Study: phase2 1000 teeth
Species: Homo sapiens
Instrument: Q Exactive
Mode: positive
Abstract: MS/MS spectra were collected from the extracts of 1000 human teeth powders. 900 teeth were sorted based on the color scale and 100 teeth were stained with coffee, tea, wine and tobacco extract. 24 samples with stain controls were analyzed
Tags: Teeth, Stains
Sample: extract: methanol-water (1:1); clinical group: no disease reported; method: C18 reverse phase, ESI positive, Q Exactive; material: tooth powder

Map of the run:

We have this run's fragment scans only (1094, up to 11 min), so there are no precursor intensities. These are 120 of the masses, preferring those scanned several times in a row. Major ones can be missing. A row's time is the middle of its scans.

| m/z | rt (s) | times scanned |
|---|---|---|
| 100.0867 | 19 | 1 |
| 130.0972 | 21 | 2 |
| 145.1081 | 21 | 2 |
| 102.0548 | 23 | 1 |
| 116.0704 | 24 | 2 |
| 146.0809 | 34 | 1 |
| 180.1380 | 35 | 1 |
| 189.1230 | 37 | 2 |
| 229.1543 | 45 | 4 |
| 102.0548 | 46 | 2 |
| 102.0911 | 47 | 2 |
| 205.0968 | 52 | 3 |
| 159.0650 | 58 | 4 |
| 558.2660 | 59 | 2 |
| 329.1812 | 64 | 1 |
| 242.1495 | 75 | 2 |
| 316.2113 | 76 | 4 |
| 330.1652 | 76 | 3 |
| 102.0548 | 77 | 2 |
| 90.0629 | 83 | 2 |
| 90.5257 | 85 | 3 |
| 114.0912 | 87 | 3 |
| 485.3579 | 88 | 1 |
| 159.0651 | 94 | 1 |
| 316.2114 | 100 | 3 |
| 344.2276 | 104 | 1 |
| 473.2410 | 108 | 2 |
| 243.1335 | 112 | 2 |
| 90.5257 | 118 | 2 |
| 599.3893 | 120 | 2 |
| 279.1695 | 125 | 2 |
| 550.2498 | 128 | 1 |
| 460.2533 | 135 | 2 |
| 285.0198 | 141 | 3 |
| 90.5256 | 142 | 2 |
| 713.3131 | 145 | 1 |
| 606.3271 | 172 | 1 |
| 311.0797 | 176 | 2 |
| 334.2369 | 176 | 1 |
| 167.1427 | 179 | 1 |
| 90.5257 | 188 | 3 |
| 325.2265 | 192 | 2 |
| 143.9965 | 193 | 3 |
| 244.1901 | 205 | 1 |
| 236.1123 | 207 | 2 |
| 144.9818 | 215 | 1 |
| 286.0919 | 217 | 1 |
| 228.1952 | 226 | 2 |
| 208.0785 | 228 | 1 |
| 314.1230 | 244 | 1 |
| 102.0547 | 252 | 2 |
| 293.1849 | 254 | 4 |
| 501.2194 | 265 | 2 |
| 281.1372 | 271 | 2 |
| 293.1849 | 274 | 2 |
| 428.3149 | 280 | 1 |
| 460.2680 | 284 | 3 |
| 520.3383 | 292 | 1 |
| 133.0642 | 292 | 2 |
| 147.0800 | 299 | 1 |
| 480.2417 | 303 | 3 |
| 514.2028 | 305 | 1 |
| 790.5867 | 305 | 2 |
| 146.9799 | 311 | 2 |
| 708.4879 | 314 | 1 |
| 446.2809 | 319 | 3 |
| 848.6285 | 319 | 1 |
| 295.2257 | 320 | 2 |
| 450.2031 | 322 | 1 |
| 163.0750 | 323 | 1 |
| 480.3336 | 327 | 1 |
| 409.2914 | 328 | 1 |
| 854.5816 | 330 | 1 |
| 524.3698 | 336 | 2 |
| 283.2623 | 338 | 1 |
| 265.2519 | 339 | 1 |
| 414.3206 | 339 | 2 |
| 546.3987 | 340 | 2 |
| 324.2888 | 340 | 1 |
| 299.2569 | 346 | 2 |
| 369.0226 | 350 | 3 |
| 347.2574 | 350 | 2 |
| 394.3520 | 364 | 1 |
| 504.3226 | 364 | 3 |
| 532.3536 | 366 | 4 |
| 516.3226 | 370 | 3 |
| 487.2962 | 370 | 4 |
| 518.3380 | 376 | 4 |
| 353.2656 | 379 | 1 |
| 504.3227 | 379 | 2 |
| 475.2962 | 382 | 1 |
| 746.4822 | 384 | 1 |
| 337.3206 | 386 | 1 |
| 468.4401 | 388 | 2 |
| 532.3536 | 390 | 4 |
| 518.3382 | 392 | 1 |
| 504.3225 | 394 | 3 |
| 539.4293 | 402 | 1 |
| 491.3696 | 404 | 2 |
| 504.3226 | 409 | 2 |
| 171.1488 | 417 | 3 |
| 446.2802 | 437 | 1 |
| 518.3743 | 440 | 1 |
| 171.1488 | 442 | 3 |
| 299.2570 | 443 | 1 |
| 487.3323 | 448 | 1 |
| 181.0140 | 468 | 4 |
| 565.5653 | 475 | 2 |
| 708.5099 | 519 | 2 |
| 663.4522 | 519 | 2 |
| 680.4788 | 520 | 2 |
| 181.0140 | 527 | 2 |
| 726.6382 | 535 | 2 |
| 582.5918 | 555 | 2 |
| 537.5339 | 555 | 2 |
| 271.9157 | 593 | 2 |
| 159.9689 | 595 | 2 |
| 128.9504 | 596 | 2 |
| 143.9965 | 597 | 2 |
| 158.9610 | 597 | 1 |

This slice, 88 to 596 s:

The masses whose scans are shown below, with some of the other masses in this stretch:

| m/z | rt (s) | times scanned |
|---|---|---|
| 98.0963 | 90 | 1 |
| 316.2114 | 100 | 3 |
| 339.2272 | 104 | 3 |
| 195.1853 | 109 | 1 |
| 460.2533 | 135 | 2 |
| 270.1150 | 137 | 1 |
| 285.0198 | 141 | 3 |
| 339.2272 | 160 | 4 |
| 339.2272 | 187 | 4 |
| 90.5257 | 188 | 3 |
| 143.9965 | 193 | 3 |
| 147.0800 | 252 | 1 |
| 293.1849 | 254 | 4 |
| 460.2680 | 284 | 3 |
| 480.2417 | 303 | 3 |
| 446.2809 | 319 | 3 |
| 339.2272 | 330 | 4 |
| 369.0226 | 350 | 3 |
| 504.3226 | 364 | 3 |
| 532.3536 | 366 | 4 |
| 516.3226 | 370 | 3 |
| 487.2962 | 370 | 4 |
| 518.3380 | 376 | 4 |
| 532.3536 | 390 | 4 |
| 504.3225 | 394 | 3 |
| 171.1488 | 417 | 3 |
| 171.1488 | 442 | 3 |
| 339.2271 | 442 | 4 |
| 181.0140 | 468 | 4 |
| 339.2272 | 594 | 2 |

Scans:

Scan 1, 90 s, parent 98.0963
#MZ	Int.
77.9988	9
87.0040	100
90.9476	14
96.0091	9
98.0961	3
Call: Best ion formula, uncertain: C6H12N+. Some main peaks are unassigned, so the spectrum may be mixed.

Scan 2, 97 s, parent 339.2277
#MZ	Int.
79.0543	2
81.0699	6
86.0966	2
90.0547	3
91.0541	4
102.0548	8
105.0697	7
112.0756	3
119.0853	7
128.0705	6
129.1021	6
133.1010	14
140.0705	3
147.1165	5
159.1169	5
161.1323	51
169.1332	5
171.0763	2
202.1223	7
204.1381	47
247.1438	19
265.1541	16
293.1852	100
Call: Likely formula C18H30N2O4 ([M+H]+, ion C18H31N2O4+).
Peaks: 293.1852: C16H25N2O3+ loss of C2H6O | 265.1541: C14H21N2O3+ loss of C4H10O | 204.1381: C13H18NO+ loss of C5H13NO3 | 169.1332: C9H17N2O+ loss of C9H14O3 | 161.1323: C12H17+ loss of C6H14N2O4 | 159.1169: C12H15+ loss of C6H16N2O4 | 147.1165: C11H15+ loss of C7H16N2O4 | 133.1010: C10H13+ | 129.1021: C6H13N2O+ | 128.0705: C6H10NO2+ | 119.0853: C9H11+ | 105.0697: C8H9+ | 102.0548: C4H8NO2+ | 91.0541: C7H7+ | 81.0699: C6H9+

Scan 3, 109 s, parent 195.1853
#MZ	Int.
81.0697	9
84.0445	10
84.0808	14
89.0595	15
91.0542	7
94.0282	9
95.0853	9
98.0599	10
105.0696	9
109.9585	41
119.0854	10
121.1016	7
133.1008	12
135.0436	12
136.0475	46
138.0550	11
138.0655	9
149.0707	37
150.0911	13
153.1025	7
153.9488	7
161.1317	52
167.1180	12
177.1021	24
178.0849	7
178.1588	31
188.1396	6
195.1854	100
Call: Best ion formula, uncertain: C12H23N2+.

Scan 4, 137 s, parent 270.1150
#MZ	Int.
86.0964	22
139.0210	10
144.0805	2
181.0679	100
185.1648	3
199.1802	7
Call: Tentative formulas, best first: C13H20NO3S+, score 0.76. If right, neutral C13H19NO3S, [M+H]+. Under C13H20NO3S+: peaks explained: 181.0679 C10H13OS+, 139.0210 C7H7OS+, 86.0964 C5H12N+.

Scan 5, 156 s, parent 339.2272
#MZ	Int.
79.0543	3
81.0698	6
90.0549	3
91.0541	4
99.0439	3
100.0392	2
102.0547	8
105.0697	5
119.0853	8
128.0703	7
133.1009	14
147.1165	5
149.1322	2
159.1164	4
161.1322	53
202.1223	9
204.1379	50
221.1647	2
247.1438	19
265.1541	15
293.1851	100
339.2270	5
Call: Likely formula C18H30N2O4 ([M+H]+, ion C18H31N2O4+).
Peaks: 339.2270: precursor | 293.1851: C16H25N2O3+ loss of C2H6O | 265.1541: C14H21N2O3+ loss of C4H10O | 204.1379: C13H18NO+ loss of C5H13NO3 | 161.1322: C12H17+ loss of C6H14N2O4 | 159.1164: C12H15+ loss of C6H16N2O4 | 147.1165: C11H15+ loss of C7H16N2O4 | 133.1009: C10H13+ | 128.0703: C6H10NO2+ | 119.0853: C9H11+ | 105.0697: C8H9+ | 102.0547: C4H8NO2+ | 91.0541: C7H7+ | 81.0698: C6H9+

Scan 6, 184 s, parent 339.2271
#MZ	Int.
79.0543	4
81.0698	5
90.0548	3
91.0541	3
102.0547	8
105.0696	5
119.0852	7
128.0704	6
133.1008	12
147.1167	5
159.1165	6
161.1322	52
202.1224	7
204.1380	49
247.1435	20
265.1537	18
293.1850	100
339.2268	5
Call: Likely formula C18H30N2O4 ([M+H]+, ion C18H31N2O4+).
Peaks: 339.2268: precursor | 293.1850: C16H25N2O3+ loss of C2H6O | 265.1537: C14H21N2O3+ loss of C4H10O | 204.1380: C13H18NO+ loss of C5H13NO3 | 161.1322: C12H17+ loss of C6H14N2O4 | 159.1165: C12H15+ loss of C6H16N2O4 | 147.1167: C11H15+ loss of C7H16N2O4 | 133.1008: C10H13+ | 128.0704: C6H10NO2+ | 119.0852: C9H11+ | 105.0696: C8H9+ | 102.0547: C4H8NO2+ | 81.0698: C6H9+

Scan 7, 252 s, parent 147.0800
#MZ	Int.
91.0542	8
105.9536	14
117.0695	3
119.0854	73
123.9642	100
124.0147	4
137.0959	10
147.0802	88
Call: Ion formula C10H11O+; adduct and structure open.

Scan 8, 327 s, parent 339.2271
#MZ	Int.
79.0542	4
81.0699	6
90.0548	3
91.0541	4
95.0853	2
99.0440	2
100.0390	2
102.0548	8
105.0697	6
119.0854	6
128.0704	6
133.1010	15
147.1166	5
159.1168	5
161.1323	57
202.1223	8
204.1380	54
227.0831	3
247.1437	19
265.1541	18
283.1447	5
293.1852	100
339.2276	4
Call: Likely formula C18H30N2O4 ([M+H]+, ion C18H31N2O4+).
Peaks: 339.2276: precursor | 293.1852: C16H25N2O3+ loss of C2H6O | 265.1541: C14H21N2O3+ loss of C4H10O | 204.1380: C13H18NO+ loss of C5H13NO3 | 161.1323: C12H17+ loss of C6H14N2O4 | 159.1168: C12H15+ loss of C6H16N2O4 | 147.1166: C11H15+ loss of C7H16N2O4 | 133.1010: C10H13+ | 128.0704: C6H10NO2+ | 119.0854: C9H11+ | 105.0697: C8H9+ | 102.0548: C4H8NO2+ | 91.0541: C7H7+ | 81.0699: C6H9+

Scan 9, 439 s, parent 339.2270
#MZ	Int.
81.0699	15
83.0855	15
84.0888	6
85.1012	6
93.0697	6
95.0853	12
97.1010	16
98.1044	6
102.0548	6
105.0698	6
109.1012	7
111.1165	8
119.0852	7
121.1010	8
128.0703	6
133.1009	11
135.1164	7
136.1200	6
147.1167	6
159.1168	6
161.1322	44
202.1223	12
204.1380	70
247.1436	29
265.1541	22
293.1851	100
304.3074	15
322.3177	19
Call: Best ion formula, uncertain: C18H31N2O4+.
Peaks: 293.1851: C16H25N2O3+ loss of C2H6O | 265.1541: C14H21N2O3+ loss of C4H10O | 204.1380: C13H18NO+ loss of C5H13NO3 | 161.1322: C12H17+ loss of C6H14N2O4 | 159.1168: C12H15+ loss of C6H16N2O4 | 147.1167: C11H15+ loss of C7H16N2O4 | 135.1164: C10H15+ | 133.1009: C10H13+ | 128.0703: C6H10NO2+ | 121.1010: C9H13+ | 119.0852: C9H11+ | 111.1165: C8H15+ | 109.1012: C8H13+ | 105.0698: C8H9+ | 102.0548: C4H8NO2+ | 97.1010: C7H13+ | 95.0853: C7H11+ | 93.0697: C7H9+ | 85.1012: C6H13+ | 83.0855: C6H11+ | 81.0699: C6H9+

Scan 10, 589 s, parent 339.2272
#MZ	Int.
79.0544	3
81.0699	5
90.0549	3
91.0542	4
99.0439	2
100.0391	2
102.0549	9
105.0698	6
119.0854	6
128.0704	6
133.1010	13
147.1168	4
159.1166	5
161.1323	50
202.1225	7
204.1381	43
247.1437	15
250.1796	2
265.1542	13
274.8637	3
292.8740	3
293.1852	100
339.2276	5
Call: Likely formula C18H30N2O4 ([M+H]+, ion C18H31N2O4+).
Peaks: 339.2276: precursor | 293.1852: C16H25N2O3+ loss of C2H6O | 265.1542: C14H21N2O3+ loss of C4H10O | 204.1381: C13H18NO+ loss of C5H13NO3 | 161.1323: C12H17+ loss of C6H14N2O4 | 159.1166: C12H15+ loss of C6H16N2O4 | 133.1010: C10H13+ | 128.0704: C6H10NO2+ | 119.0854: C9H11+ | 105.0698: C8H9+ | 102.0549: C4H8NO2+ | 81.0699: C6H9+

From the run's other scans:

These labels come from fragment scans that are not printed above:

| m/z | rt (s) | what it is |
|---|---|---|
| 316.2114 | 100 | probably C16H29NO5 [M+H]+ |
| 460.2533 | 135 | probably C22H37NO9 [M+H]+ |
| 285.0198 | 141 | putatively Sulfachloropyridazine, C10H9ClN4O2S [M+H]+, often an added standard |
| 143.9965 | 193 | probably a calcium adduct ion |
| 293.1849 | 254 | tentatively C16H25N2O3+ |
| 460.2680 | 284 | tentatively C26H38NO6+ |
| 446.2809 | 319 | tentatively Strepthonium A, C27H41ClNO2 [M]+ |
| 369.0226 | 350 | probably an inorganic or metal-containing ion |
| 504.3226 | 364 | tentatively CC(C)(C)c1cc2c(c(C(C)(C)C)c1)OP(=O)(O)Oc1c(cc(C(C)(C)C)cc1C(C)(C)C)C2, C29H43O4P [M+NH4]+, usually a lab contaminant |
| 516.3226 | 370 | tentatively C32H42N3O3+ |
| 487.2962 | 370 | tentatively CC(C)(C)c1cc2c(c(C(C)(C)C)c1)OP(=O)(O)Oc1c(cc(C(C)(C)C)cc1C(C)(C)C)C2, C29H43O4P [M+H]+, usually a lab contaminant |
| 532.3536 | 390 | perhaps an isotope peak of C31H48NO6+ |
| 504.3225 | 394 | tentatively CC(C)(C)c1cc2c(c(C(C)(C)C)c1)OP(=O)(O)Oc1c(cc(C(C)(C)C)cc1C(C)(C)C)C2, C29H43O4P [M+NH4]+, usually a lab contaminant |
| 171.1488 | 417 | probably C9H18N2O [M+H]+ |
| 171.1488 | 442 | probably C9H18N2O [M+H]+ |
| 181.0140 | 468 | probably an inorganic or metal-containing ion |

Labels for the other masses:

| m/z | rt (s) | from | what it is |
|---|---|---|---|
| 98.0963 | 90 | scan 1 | tentatively C6H12N+ (the spectrum may be mixed) |
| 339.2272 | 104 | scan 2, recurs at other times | probably C18H30N2O4 [M+H]+ (perhaps background, or a peak's tail) |
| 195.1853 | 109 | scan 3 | tentatively C12H23N2+ |
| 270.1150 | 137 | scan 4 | unknown |
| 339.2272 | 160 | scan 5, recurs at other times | probably C18H30N2O4 [M+H]+ (perhaps background, or a peak's tail) |
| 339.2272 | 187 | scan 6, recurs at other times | probably C18H30N2O4 [M+H]+ (perhaps background, or a peak's tail) |
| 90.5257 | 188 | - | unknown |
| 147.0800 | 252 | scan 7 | probably C10H11O+ |
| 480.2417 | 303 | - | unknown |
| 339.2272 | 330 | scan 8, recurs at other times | probably C18H30N2O4 [M+H]+ (perhaps background, or a peak's tail) |
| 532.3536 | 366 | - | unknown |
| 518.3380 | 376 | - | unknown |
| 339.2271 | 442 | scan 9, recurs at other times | tentatively C18H31N2O4+ (perhaps background, or a peak's tail) |
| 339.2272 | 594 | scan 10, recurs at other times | probably C18H30N2O4 [M+H]+ (perhaps background, or a peak's tail) |